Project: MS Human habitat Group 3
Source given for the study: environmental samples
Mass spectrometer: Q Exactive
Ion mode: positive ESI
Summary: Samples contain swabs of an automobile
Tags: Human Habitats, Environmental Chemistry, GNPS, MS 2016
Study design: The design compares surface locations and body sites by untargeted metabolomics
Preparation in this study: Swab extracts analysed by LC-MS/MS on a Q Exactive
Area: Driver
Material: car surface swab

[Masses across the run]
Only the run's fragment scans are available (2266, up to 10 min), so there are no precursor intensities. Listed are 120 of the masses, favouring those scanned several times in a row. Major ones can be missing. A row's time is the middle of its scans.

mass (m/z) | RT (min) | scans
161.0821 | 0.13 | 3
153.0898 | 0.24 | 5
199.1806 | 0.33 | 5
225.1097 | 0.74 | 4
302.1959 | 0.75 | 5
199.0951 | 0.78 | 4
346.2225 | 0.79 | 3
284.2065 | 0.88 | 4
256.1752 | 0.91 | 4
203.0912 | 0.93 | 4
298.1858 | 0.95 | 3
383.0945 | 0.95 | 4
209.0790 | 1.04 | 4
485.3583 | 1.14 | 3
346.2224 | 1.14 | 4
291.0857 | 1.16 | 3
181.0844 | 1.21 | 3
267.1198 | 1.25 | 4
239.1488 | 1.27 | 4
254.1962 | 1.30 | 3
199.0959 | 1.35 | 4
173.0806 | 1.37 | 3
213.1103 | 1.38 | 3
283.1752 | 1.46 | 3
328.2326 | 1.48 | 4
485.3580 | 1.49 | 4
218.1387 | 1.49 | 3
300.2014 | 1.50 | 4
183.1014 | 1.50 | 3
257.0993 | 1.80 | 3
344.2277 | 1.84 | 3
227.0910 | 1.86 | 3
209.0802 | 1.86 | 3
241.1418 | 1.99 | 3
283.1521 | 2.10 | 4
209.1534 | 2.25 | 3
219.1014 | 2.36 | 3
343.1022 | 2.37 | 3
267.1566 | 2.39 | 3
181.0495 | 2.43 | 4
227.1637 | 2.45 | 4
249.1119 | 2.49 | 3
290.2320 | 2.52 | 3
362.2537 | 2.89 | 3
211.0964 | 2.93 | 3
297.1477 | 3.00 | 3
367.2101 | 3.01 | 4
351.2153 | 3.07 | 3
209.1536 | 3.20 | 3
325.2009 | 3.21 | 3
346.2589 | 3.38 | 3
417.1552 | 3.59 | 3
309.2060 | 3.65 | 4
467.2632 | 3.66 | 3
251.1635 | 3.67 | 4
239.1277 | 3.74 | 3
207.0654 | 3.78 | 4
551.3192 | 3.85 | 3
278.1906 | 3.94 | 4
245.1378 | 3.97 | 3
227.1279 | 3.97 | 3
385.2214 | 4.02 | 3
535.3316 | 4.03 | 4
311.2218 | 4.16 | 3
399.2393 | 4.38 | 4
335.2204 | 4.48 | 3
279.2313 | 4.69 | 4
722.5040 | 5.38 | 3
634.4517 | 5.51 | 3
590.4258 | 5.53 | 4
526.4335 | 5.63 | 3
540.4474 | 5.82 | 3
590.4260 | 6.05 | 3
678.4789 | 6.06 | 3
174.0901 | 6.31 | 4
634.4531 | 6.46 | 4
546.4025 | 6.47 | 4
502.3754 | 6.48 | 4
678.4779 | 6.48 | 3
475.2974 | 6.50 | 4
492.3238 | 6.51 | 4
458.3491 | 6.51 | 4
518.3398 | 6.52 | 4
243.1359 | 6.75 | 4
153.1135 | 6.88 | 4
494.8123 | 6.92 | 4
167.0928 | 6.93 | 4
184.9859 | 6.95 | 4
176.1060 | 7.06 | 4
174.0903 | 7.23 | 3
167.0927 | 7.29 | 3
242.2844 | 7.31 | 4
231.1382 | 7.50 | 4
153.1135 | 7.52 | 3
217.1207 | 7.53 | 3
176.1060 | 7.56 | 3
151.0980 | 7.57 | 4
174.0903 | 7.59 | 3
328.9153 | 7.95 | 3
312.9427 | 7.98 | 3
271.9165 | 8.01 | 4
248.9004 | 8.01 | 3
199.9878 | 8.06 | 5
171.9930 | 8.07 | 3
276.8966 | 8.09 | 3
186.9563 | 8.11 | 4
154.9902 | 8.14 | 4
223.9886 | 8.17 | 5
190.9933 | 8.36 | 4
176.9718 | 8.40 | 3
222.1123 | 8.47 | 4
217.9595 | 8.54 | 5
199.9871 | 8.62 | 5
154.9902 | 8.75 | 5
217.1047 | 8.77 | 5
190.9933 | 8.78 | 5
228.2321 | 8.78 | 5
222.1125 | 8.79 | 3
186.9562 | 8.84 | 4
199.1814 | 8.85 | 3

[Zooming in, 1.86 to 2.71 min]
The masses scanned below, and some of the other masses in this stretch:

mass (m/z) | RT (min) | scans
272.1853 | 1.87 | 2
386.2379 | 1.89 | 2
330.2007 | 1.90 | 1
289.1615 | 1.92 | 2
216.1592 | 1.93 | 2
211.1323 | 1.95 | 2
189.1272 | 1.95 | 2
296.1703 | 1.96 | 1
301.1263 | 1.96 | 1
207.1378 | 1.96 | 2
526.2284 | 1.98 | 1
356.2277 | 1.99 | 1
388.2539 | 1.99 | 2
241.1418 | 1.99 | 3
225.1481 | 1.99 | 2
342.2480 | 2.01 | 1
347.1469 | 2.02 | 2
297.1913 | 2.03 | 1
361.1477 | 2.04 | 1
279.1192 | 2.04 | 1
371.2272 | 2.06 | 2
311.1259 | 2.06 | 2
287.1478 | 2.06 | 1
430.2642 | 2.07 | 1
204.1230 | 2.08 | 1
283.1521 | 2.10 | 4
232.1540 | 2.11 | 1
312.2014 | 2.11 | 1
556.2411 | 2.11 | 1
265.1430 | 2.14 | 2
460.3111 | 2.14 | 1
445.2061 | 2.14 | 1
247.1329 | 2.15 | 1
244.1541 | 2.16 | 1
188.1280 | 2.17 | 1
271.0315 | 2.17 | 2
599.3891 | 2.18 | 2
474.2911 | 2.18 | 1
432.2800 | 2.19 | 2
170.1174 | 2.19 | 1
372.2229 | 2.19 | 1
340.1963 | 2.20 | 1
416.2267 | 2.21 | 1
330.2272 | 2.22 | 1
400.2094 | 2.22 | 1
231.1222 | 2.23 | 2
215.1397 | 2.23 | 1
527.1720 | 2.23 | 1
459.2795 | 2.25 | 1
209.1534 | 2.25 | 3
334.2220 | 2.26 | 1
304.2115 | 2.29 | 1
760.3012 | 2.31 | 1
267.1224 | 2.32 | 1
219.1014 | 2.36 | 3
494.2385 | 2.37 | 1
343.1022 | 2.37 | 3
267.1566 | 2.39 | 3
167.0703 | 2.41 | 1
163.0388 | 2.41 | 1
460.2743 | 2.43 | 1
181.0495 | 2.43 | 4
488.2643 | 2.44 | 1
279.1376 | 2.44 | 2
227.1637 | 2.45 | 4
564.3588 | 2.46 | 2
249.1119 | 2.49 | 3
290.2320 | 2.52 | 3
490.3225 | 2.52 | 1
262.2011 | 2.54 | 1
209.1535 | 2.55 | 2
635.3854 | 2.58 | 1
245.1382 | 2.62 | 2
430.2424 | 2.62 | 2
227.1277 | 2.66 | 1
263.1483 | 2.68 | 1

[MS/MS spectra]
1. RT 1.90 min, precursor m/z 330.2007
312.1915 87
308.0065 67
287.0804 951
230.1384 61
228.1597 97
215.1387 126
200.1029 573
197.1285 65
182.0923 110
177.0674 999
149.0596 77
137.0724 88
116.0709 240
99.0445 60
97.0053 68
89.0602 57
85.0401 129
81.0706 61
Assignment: Small ions: 116.0709 C5H10NO2+, 99.0445 C5H7O2+, 89.0602 C4H9O2+, 85.0401 C3H5N2O+, 81.0706 C6H9+.

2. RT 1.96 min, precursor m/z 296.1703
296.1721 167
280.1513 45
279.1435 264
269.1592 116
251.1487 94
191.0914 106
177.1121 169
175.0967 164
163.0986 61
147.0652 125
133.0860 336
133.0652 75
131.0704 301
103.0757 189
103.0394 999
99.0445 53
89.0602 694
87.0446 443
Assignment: Tentatively 1,4,7,10,13,16-hexaoxacyclooctadecan-2-one, O=C1COCCOCCOCCOCCOCCO1 (C12H22O7, [M+NH4]+).
Ranked candidates for C12H22O7 [M+NH4]+: 1,4,7,10,13,16-hexaoxacyclooctadecan-2-one, O=C1COCCOCCOCCOCCOCCO1: 65% | something else: 35%
Peak formulas, by exact mass: 87.0446: C4H7O2+ | 89.0602: C4H9O2+ | 99.0445: C5H7O2+ | 103.0394: C4H7O3+ | 103.0757: C5H11O2+ | 131.0704: C6H11O3+ | 133.0652: C9H9O+ | 147.0652: C6H11O4+ | 175.0967: C8H15O4+ | 177.1121: C8H17O4+ | 191.0914: C8H15O5+ | 251.1487: C11H23O6+ loss of CH3NO | 269.1592: C11H25O7+ loss of HCN | 279.1435: C12H23O7+ loss of NH3 | 296.1721: precursor

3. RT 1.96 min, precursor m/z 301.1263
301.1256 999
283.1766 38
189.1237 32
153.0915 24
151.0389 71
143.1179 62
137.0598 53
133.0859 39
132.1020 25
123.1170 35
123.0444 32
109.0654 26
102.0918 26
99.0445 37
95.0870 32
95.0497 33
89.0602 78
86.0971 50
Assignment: Appears at about the same time as scan 2, and together they fit one molecule, C12H22O7, as [M+NH4]+ there and [M+Na]+ here. Without that clue: Small ions: 132.1020 C6H14NO2+, 123.1170 C9H15+, 123.0444 C7H7O2+, 109.0654 C7H9O+, 102.0918 C5H12NO+, 99.0445 C5H7O2+, 95.0497 C6H7O+, 89.0602 C4H9O2+, 86.0971 C5H12N+. Often a marker: 89.0602 (polyethylene glycol unit), 86.0971 (leucine or isoleucine immonium); isomers are possible.

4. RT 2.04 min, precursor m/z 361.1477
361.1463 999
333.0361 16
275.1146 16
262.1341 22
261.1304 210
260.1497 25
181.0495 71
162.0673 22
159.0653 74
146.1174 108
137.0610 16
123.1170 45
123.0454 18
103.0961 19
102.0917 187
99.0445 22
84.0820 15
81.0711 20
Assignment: Small ions: 123.1170 C9H15+, 102.0917 C5H12NO+, 99.0445 C5H7O2+.

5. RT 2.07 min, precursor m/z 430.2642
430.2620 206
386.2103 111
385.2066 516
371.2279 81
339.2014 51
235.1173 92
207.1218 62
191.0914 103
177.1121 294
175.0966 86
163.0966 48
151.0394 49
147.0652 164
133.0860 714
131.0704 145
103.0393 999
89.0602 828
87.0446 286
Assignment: Likely formula C18H36O10 ([M+NH4]+, ion C18H40NO10+).
Ranked candidates for C18H36O10 [M+NH4]+: CCOC(=O)COCCOCCOCCOCCOCCOCCOCCO: 35% | COC(=O)CCOCCOCCOCCOCCOCCOCCOCCO: 13% | something else: 52%
Peak formulas, by exact mass: 87.0446: C4H7O2+ | 89.0602: C4H9O2+ | 103.0393: C4H7O3+ | 131.0704: C6H11O3+ | 147.0652: C6H11O4+ | 151.0394: C8H7O3+ | 163.0966: C7H15O4+ | 175.0966: C8H15O4+ | 177.1121: C8H17O4+ | 191.0914: C8H15O5+ | 235.1173: C10H19O6+ | 339.2014: C15H31O8+ loss of C3H9NO2 | 371.2279: C16H35O9+ loss of C2H5NO | 385.2066: C16H33O10+ loss of C2H7N | 430.2620: precursor

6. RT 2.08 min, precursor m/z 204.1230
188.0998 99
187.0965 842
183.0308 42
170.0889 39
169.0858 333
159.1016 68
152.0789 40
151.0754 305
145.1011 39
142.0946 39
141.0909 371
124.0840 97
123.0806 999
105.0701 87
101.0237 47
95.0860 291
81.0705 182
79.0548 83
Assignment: Composition C9H18NO4+; not identified further.
Peak formulas, by exact mass: 79.0548: C6H7+ | 81.0705: C6H9+ | 95.0860: C7H11+ | 101.0237: C4H5O3+ | 105.0701: C8H9+ | 141.0909: C8H13O2+ loss of CH5NO2 | 151.0754: C9H11O2+ loss of 2 H2O + NH3 | 159.1016: C8H15O3+ loss of CH3NO | 169.0858: C9H13O3+ loss of H2O + NH3 | 187.0965: C9H15O4+ loss of NH3

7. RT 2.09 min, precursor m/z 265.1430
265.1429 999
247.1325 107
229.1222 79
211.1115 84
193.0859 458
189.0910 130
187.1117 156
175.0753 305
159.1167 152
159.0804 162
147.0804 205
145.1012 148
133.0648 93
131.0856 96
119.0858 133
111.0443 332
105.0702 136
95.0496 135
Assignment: Composition C15H21O4+; not identified further.
Peak formulas, by exact mass: 95.0496: C6H7O+ | 105.0702: C8H9+ | 111.0443: C6H7O2+ | 119.0858: C9H11+ | 131.0856: C10H11+ | 133.0648: C9H9O+ | 145.1012: C11H13+ | 147.0804: C10H11O+ | 159.0804: C11H11O+ | 159.1167: C12H15+ | 175.0753: C11H11O2+ loss of C4H10O2 | 187.1117: C13H15O+ loss of C2H6O3 | 189.0910: C12H13O2+ loss of C3H8O2 | 193.0859: C11H13O3+ loss of C4H8O | 211.1115: C15H15O+ loss of 3 H2O | 229.1222: C15H17O2+ loss of 2 H2O | 247.1325: C15H19O3+ loss of H2O | 265.1429: precursor

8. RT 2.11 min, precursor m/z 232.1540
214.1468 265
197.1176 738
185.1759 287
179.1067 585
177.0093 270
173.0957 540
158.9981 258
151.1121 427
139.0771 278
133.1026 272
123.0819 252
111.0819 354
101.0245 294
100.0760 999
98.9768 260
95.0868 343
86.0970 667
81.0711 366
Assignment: Composition C11H22NO4+; not identified further.

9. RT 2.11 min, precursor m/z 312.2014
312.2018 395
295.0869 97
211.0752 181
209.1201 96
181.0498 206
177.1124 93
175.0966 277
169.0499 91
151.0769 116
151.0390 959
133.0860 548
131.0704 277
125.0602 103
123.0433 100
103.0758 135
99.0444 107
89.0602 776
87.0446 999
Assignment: Likely formula C13H26O7 ([M+NH4]+, ion C13H30NO7+).
Ranked candidates for C13H26O7 [M+NH4]+: COCCOCCOCCOCCOCCC(=O)OC: 23% | OCCOCCOCCOCCOCCOCC1CO1: 4% | something else: 73%
Peak formulas, by exact mass: 87.0446: C4H7O2+ | 89.0602: C4H9O2+ | 99.0444: C5H7O2+ | 103.0758: C5H11O2+ | 123.0433: C7H7O2+ | 125.0602: C7H9O2+ | 131.0704: C6H11O3+ | 151.0390: C8H7O3+ | 169.0499: C8H9O4+ | 177.1124: C8H17O4+ | 312.2018: precursor

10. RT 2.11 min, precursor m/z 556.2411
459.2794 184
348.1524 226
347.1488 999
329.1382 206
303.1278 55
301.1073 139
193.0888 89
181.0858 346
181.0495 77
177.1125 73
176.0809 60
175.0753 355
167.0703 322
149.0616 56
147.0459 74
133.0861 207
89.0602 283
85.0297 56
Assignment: Likely formula C26H34O12 ([M+NH4]+, ion C26H38NO12+).
Peak formulas, by exact mass: 89.0602: C4H9O2+ | 167.0703: C9H11O3+ | 175.0753: C11H11O2+ | 177.1125: C8H17O4+ | 181.0495: C9H9O4+ | 181.0858: C10H13O3+ | 301.1073: C17H17O5+ | 303.1278: C10H23O10+ | 329.1382: C19H21O5+ | 347.1488: C19H23O6+

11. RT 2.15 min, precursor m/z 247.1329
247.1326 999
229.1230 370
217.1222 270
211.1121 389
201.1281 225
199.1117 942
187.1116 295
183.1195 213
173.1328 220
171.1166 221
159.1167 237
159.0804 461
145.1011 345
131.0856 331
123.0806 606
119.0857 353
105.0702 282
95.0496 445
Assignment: Composition C15H19O3+; not identified further.
Peak formulas, by exact mass: 95.0496: C6H7O+ | 105.0702: C8H9+ | 119.0857: C9H11+ | 131.0856: C10H11+ | 145.1011: C11H13+ | 159.0804: C11H11O+ loss of C4H8O2 | 159.1167: C12H15+ loss of C3H4O3 | 171.1166: C13H15+ loss of C2H4O3 | 173.1328: C13H17+ loss of C2H2O3 | 187.1116: C13H15O+ loss of C2H4O2 | 199.1117: C14H15O+ loss of CH4O2 | 201.1281: C14H17O+ loss of CH2O2 | 211.1121: C15H15O+ loss of 2 H2O | 217.1222: C14H17O2+ loss of CH2O | 229.1230: C15H17O2+ loss of H2O | 247.1326: precursor

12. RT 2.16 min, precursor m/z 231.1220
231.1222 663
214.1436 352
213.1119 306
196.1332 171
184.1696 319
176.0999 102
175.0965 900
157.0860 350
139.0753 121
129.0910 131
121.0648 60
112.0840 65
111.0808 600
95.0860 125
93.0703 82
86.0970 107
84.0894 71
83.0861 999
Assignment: C11H19O5+ fits the precursor's mass; [M+H]+ of C11H18O5. Structure not assigned.
Peak formulas, by exact mass: 83.0861: C6H11+ | 93.0703: C7H9+ | 95.0860: C7H11+ | 111.0808: C7H11O+ | 121.0648: C8H9O+ | 129.0910: C7H13O2+ | 139.0753: C8H11O2+ loss of C3H8O3 | 157.0860: C8H13O3+ loss of C3H6O2 | 175.0965: C8H15O4+ loss of C3H4O | 213.1119: C11H17O4+ loss of H2O | 231.1222: precursor

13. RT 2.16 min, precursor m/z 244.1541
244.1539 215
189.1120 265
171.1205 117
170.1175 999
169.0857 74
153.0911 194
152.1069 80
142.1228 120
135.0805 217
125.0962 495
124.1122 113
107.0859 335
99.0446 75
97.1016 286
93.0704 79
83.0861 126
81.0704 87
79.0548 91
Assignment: Composition C12H22NO4+; not identified further.
Peak formulas, by exact mass: 79.0548: C6H7+ | 81.0704: C6H9+ | 83.0861: C6H11+ | 93.0704: C7H9+ | 97.1016: C7H13+ | 99.0446: C5H7O2+ | 107.0859: C8H11+ | 124.1122: C8H14N+ | 142.1228: C8H16NO+ | 152.1069: C9H14NO+ loss of C3H8O3 | 153.0911: C9H13O2+ loss of C3H9NO2 | 169.0857: C9H13O3+ loss of C3H9NO | 170.1175: C9H16NO2+ loss of C3H6O2 | 189.1120: C9H17O4+ loss of C3H5N | 244.1539: precursor

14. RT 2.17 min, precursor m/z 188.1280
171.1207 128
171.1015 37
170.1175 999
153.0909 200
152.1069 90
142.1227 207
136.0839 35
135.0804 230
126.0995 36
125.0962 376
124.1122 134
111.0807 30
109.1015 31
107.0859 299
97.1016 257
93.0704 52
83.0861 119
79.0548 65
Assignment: Tentatively 9-amino-9-oxononanoic acid, NC(=O)CCCCCCCC(=O)O (C9H17NO3, [M+H]+).
Ranked candidates for C9H17NO3 [M+H]+: 9-amino-9-oxononanoic acid, NC(=O)CCCCCCCC(=O)O: 53% | 8-amino-7-oxononanoic acid, CC(N)C(=O)CCCCCC(=O)O: 7% | 8-amino-2-methyl-8-oxooctanoic acid, CC(CCCCCC(N)=O)C(=O)O: 5% | something else: 35%
Peak formulas, by exact mass: 79.0548: C6H7+ | 83.0861: C6H11+ | 93.0704: C7H9+ | 97.1016: C7H13+ loss of C2H5NO3 | 107.0859: C8H11+ | 124.1122: C8H14N+ loss of CH2O2 + H2O | 142.1227: C8H16NO+ loss of CH2O2 | 152.1069: C9H14NO+ loss of 2 H2O | 153.0909: C9H13O2+ loss of H2O + NH3 | 170.1175: C9H16NO2+ loss of H2O

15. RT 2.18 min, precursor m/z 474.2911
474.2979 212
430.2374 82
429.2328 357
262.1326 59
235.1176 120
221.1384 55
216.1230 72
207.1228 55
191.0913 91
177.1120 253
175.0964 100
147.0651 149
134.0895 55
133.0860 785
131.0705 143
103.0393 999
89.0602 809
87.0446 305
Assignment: Likely formula C20H40O11 ([M+NH4]+, ion C20H44NO11+).
Ranked candidates for C20H40O11 [M+NH4]+: CCOC(=O)COCCOCCOCCOCCOCCOCCOCCOCCO (in silico): 19% | something else: 81%
Peak formulas, by exact mass: 87.0446: C4H7O2+ | 89.0602: C4H9O2+ | 103.0393: C4H7O3+ | 131.0705: C6H11O3+ | 147.0651: C6H11O4+ | 175.0964: C8H15O4+ | 177.1120: C8H17O4+ | 191.0913: C8H15O5+ | 207.1228: C9H19O5+ | 216.1230: C10H18NO4+ | 221.1384: C10H21O5+ | 235.1176: C10H19O6+ | 429.2328: C18H37O11+ loss of C2H7N

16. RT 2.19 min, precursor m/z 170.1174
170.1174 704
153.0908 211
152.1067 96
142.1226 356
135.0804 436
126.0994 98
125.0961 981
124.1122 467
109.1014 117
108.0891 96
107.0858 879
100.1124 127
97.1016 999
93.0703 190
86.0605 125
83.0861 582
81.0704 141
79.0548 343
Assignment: Comes out with scan 14, and together they fit one molecule, C9H17NO3, as [M+H]+ there and [M+H-H2O]+ here. The ion is then C9H16NO2+.
Peak formulas, by exact mass: 79.0548: C6H7+ loss of C3H9NO2 | 81.0704: C6H9+ loss of C3H7NO2 | 83.0861: C6H11+ loss of C3H5NO2 | 86.0605: C4H8NO+ loss of C5H8O | 93.0703: C7H9+ loss of C2H7NO2 | 97.1016: C7H13+ loss of C2H3NO2 | 100.1124: C6H14N+ loss of C3H2O2 | 107.0858: C8H11+ loss of CH5NO2 | 109.1014: C8H13+ loss of CH3NO2 | 124.1122: C8H14N+ loss of CH2O2 | 142.1226: C8H16NO+ loss of CO | 152.1067: C9H14NO+ loss of H2O | 153.0908: C9H13O2+ loss of NH3 | 170.1174: precursor

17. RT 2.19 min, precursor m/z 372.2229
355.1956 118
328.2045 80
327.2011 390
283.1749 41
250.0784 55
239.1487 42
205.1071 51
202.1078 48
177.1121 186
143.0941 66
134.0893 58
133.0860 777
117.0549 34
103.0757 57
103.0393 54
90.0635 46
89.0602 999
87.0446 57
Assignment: Likely formula C15H30O9 ([M+NH4]+, ion C15H34NO9+).
Ranked candidates for C15H30O9 [M+NH4]+: O=C(O)CCOCCOCCOCCOCCOCCOCCO: 43% | COC(=O)COCCOCCOCCOCCOCCOCCO: 9% | something else: 48%
Peak formulas, by exact mass: 87.0446: C4H7O2+ | 89.0602: C4H9O2+ | 103.0393: C4H7O3+ | 103.0757: C5H11O2+ | 177.1121: C8H17O4+ | 202.1078: C9H16NO4+ | 239.1487: C10H23O6+ | 283.1749: C12H27O7+ loss of C3H7NO2 | 327.2011: C14H31O8+ loss of CH3NO | 355.1956: C15H31O9+ loss of NH3

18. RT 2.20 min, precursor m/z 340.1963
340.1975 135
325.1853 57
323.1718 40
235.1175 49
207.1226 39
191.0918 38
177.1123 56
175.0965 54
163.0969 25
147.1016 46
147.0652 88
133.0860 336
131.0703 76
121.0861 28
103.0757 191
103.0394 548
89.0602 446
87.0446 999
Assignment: Likely formula C14H26O8 ([M+NH4]+, ion C14H30NO8+).
Ranked candidates for C14H26O8 [M+NH4]+: 1,4,7,10,13,16,19-heptaoxacyclohenicosan-2-one, O=C1COCCOCCOCCOCCOCCOCCO1: 35% | something else: 65%
Peak formulas, by exact mass: 87.0446: C4H7O2+ | 89.0602: C4H9O2+ | 103.0394: C4H7O3+ | 103.0757: C5H11O2+ | 131.0703: C6H11O3+ | 147.0652: C6H11O4+ | 147.1016: C7H15O3+ | 175.0965: C8H15O4+ | 177.1123: C8H17O4+ | 235.1175: C10H19O6+ | 323.1718: C14H27O8+ loss of NH3 | 340.1975: precursor

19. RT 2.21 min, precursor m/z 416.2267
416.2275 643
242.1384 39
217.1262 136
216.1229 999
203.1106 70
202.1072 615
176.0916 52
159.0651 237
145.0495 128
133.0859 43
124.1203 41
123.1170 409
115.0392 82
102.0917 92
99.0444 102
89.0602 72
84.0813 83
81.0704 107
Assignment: Likely formula C20H33NO8 ([M+H]+, ion C20H34NO8+).
Peak formulas, by exact mass: 81.0704: C6H9+ | 84.0813: C5H10N+ | 89.0602: C4H9O2+ | 99.0444: C5H7O2+ | 102.0917: C5H12NO+ | 115.0392: C5H7O3+ | 123.1170: C9H15+ | 145.0495: C6H9O4+ | 159.0651: C7H11O4+ | 176.0916: C7H14NO4+ | 202.1072: C9H16NO4+ | 216.1229: C10H18NO4+ | 416.2275: precursor

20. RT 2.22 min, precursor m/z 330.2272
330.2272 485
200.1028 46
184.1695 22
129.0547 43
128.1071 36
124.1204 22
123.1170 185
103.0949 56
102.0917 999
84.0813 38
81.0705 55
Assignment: Likely formula C17H31NO5 ([M+H]+, ion C17H32NO5+). Likely class: Fatty Acyls.
Ranked candidates for C17H31NO5 [M+H]+: CCOC(=O)CCC(=O)OC1CC(C)(C)N(CCO)C(C)(C)C1 (in silico): 20% | CCOC(=O)CCC(=O)OC(C)N1C(C)(C)CC(O)CC1(C)C: 3% | something else: 77%
Peak formulas, by exact mass: 81.0705: C6H9+ | 102.0917: C5H12NO+ | 123.1170: C9H15+ | 129.0547: C6H9O3+ | 330.2272: precursor

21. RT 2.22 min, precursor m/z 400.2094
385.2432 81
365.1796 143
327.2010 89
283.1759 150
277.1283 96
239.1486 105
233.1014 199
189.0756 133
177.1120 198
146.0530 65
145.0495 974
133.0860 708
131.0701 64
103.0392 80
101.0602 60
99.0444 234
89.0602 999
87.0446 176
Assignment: Small ions: 103.0392 C4H7O3+, 101.0602 C5H9O2+, 99.0444 C5H7O2+, 89.0602 C4H9O2+, 87.0446 C4H7O2+. Often a marker: 89.0602 (polyethylene glycol unit); isomers are possible.

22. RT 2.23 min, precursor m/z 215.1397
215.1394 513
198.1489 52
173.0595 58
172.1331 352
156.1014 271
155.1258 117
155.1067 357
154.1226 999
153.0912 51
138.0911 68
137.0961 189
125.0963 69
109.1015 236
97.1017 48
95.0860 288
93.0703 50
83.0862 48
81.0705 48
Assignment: Likely formula C10H18N2O3 ([M+H]+, ion C10H19N2O3+).
Ranked candidates for C10H18N2O3 [M+H]+: Dethiobiotin, CC1NC(=O)NC1CCCCCC(=O)O: 38% | 2-[1-[(carbamoylamino)methyl]cyclohexyl]acetic acid, NC(=O)NCC1(CC(=O)O)CCCCC1: 4% | something else: 58%
Peak formulas, by exact mass: 81.0705: C6H9+ | 83.0862: C6H11+ | 93.0703: C7H9+ | 95.0860: C7H11+ | 97.1017: C7H13+ | 109.1015: C8H13+ | 137.0961: C9H13O+ loss of CH6N2O2 | 138.0911: C8H12NO+ loss of C2H7NO2 | 153.0912: C9H13O2+ loss of CH6N2O | 154.1226: C9H16NO+ loss of CH3NO2 | 155.1067: C9H15O2+ loss of CH4N2O | 156.1014: C8H14NO2+ loss of C2H5NO | 172.1331: C9H18NO2+ loss of HNCO | 215.1394: precursor

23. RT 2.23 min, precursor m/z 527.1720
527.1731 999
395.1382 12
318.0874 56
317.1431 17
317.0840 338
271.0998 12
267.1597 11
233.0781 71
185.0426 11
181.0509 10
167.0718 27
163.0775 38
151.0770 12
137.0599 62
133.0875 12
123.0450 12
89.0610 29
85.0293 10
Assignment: Likely formula C22H32O13 ([M+Na]+, ion C22H32NaO13+).
Ranked candidates for C22H32O13 [M+Na]+: COc1cc(C=CCO)cc(OC)c1OC1OC(COC2OCC(O)(CO)C2O)C(O)C(O)C1O: 18% | something else: 82%
Peak formulas, by exact mass: 137.0599: C8H9O2+ | 233.0781: C11H14NaO4+ | 317.0840: C11H18NaO9+ | 527.1731: precursor

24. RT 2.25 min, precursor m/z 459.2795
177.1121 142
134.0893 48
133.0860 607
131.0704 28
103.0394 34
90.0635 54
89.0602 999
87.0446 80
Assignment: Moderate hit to decaethylene glycol, OCCOCCOCCOCCOCCOCCOCCOCCOCCOCCO; C20H42O11 as [M+H]+. The formula is firmer than the structure.
Peak formulas, by exact mass: 87.0446: C4H7O2+ | 89.0602: C4H9O2+ | 131.0704: C6H11O3+ | 177.1121: C8H17O4+

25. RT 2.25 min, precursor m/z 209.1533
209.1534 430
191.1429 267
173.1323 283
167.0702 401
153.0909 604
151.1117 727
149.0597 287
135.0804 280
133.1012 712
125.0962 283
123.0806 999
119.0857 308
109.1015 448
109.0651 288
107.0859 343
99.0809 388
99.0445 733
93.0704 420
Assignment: Composition C13H21O2+; not identified further.
Peak formulas, by exact mass: 93.0704: C7H9+ | 99.0445: C5H7O2+ | 99.0809: C6H11O+ | 107.0859: C8H11+ | 109.0651: C7H9O+ | 109.1015: C8H13+ | 119.0857: C9H11+ loss of C4H10O2 | 151.1117: C10H15O+ loss of C3H6O | 153.0909: C9H13O2+ loss of C4H8 | 173.1323: C13H17+ loss of 2 H2O | 191.1429: C13H19O+ loss of H2O | 209.1534: precursor

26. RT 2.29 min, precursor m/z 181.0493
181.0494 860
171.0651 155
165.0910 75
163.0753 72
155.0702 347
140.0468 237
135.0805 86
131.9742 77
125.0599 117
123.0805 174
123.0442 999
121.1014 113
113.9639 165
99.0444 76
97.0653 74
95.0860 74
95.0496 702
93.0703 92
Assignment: Likely Syringic acid, COc1cc(C(=O)O)cc(OC)c1O or a close isomer (C9H10O5, [M+H-H2O]+).
Ranked candidates for C9H10O5 [M+H-H2O]+: Syringic acid, COc1cc(C(=O)O)cc(OC)c1O: 40% | something else: 60%
Peak formulas, by exact mass: 93.0703: C7H9+ loss of C2O4 | 95.0496: C6H7O+ loss of C3H2O3 | 97.0653: C6H9O+ loss of C3O3 | 99.0444: C5H7O2+ loss of C4H2O2 | 123.0442: C7H7O2+ loss of C2H2O2 | 125.0599: C7H9O2+ loss of C2O2 | 140.0468: C7H8O3+• | 181.0494: precursor

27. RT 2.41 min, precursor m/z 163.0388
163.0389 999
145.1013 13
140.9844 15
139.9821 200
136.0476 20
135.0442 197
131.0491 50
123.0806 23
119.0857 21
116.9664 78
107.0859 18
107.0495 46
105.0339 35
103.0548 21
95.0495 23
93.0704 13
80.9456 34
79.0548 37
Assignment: Composition C9H7O3+; not identified further.

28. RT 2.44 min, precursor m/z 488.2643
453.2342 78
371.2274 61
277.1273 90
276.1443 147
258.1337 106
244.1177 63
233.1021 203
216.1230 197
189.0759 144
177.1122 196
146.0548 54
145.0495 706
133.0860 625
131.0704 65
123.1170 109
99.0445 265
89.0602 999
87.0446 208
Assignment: Candidate ion formulas, none certain: C27H38NO7+, score 0.80. Assuming C27H38NO7+: fragments: 277.1273 C12H21O7+, 276.1443 C12H22NO6+, 258.1337 C12H20NO5+, 244.1177 C11H18NO5+, 233.1021 C10H17O6+, 216.1230 C10H18NO4+, 189.0759 C8H13O5+, 145.0495 C6H9O4+, 131.0704 C6H11O3+, 123.1170 C9H15+, 99.0445 C5H7O2+, 87.0446 C4H7O2+.

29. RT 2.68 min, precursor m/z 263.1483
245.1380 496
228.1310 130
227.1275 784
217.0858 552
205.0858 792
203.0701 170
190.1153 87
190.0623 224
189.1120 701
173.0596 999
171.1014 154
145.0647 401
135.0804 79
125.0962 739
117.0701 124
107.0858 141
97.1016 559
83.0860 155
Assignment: Composition C12H23O6+; not identified further.
Peak formulas, by exact mass: 83.0860: C6H11+ | 97.1016: C7H13+ | 107.0858: C8H11+ | 117.0701: C9H9+ | 145.0647: C10H9O+ | 171.1014: C9H15O3+ loss of C3H8O3 | 189.1120: C9H17O4+ loss of C3H6O2 | 227.1275: C12H19O4+ loss of 2 H2O | 245.1380: C12H21O5+ loss of H2O

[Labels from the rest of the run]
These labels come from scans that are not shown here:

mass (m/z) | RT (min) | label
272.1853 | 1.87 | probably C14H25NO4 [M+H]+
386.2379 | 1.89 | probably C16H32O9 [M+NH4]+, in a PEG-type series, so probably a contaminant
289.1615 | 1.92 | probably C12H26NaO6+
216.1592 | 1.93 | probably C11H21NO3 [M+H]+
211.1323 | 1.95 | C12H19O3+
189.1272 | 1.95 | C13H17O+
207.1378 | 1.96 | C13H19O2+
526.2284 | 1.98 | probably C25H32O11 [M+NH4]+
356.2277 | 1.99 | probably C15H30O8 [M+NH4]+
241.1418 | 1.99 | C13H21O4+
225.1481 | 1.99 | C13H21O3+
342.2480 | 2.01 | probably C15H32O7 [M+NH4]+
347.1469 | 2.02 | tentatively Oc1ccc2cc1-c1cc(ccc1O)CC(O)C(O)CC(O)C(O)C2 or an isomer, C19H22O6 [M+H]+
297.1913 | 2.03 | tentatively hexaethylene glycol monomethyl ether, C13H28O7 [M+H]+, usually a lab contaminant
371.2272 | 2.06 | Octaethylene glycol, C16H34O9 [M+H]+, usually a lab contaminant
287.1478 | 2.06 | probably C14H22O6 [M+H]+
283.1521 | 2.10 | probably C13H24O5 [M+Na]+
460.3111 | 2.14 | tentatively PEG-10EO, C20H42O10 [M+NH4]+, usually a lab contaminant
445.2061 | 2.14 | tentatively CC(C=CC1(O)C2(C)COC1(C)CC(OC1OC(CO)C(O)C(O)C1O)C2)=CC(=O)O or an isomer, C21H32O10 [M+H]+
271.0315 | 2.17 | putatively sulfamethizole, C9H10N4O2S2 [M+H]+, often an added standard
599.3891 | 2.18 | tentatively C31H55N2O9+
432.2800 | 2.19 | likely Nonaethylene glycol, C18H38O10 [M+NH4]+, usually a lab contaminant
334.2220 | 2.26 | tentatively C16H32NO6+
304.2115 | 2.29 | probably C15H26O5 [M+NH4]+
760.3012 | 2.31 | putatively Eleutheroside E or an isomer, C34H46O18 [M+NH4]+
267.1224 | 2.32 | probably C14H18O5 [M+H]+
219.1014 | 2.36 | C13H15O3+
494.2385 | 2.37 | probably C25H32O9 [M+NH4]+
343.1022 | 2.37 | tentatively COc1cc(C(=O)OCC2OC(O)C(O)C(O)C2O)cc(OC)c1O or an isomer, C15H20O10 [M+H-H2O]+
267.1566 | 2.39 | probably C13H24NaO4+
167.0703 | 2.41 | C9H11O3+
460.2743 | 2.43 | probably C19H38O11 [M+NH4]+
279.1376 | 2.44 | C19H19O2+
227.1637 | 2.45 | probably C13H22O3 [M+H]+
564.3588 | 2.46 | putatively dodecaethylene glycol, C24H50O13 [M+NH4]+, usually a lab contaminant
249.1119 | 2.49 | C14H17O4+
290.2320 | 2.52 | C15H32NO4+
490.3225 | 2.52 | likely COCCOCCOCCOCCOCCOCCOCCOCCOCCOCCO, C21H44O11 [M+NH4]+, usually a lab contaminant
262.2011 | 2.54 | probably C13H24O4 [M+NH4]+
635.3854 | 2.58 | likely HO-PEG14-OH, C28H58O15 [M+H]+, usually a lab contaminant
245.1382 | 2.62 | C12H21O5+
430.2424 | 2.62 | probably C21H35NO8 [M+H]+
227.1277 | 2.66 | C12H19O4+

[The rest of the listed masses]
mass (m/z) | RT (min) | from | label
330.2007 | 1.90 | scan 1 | not assigned
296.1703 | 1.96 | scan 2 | tentatively 1,4,7,10,13,16-hexaoxacyclooctadecan-2-one, C12H22O7 [M+NH4]+, usually a lab contaminant
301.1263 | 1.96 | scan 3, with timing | probably [M+Na]+ of the molecule that gives 296.1703 (tentatively 1,4,7,10,13,16-hexaoxacyclooctadecan-2-one), usually a lab contaminant
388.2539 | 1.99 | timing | probably [M+NH4]+ of the molecule that gives 371.2272 (Octaethylene glycol), usually a lab contaminant
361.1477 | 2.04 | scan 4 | not assigned
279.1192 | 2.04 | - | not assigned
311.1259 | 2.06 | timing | probably [M+H-2H2O]+ of the molecule that gives 347.1469 (tentatively Oc1ccc2cc1-c1cc(ccc1O)CC(O)C(O)CC(O)C(O)C2 or an isomer)
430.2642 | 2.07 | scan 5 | probably C18H36O10 [M+NH4]+, in a PEG-type series, so probably a contaminant
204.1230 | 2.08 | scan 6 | C9H18NO4+
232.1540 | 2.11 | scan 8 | probably C11H22NO4+
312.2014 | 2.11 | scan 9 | probably C13H26O7 [M+NH4]+
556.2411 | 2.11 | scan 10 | probably C26H34O12 [M+NH4]+
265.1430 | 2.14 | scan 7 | C15H21O4+
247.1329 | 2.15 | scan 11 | C15H19O3+
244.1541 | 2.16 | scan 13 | C12H22NO4+
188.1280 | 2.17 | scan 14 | tentatively 9-amino-9-oxononanoic acid, C9H17NO3 [M+H]+
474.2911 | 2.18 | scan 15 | probably C20H40O11 [M+NH4]+, in a PEG-type series, so probably a contaminant
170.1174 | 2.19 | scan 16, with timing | probably [M+H-H2O]+ of the molecule that gives 188.1280 (tentatively 9-amino-9-oxononanoic acid)
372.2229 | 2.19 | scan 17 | probably C15H30O9 [M+NH4]+
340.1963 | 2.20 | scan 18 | probably C14H26O8 [M+NH4]+
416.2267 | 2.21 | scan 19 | probably C20H33NO8 [M+H]+
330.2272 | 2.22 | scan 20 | probably C17H31NO5 [M+H]+
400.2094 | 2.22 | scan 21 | not assigned
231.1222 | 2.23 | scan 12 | probably C11H18O5 [M+H]+
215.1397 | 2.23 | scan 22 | probably C10H18N2O3 [M+H]+
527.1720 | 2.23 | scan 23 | probably C22H32O13 [M+Na]+
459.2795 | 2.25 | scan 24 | tentatively decaethylene glycol or an isomer, C20H42O11 [M+H]+, usually a lab contaminant
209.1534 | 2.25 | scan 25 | C13H21O2+
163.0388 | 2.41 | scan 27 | probably C9H7O3+
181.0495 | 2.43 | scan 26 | likely Syringic acid or an isomer, C9H10O5 [M+H-H2O]+
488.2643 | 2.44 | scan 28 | not assigned
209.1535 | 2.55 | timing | probably [M+H-2H2O]+ of the molecule that gives 262.2011 (C13H24O4)
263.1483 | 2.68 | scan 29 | C12H23O6+

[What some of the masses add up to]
- At 1.96 min, 2 masses probably come from one molecule, tentatively 1,4,7,10,13,16-hexaoxacyclooctadecan-2-one (C12H22O7), usually a lab contaminant: 296.1703 [M+NH4]+ and 301.1263 [M+Na]+.
- At 2.02 min, 2 masses probably come from one molecule, tentatively Oc1ccc2cc1-c1cc(ccc1O)CC(O)C(O)CC(O)C(O)C2 or an isomer (C19H22O6): 347.1469 [M+H]+ and 311.1259 [M+H-2H2O]+.
- At 2.06 min, 2 masses probably come from one molecule, Octaethylene glycol (C16H34O9), usually a lab contaminant: 371.2272 [M+H]+ and 388.2539 [M+NH4]+.
- At 2.17 min, 2 masses probably come from one molecule, tentatively 9-amino-9-oxononanoic acid (C9H17NO3): 188.1280 [M+H]+ and 170.1174 [M+H-H2O]+.
- At 2.54 min, 2 masses probably come from one molecule, C13H24O4: 262.2011 [M+NH4]+ and 209.1535 [M+H-2H2O]+.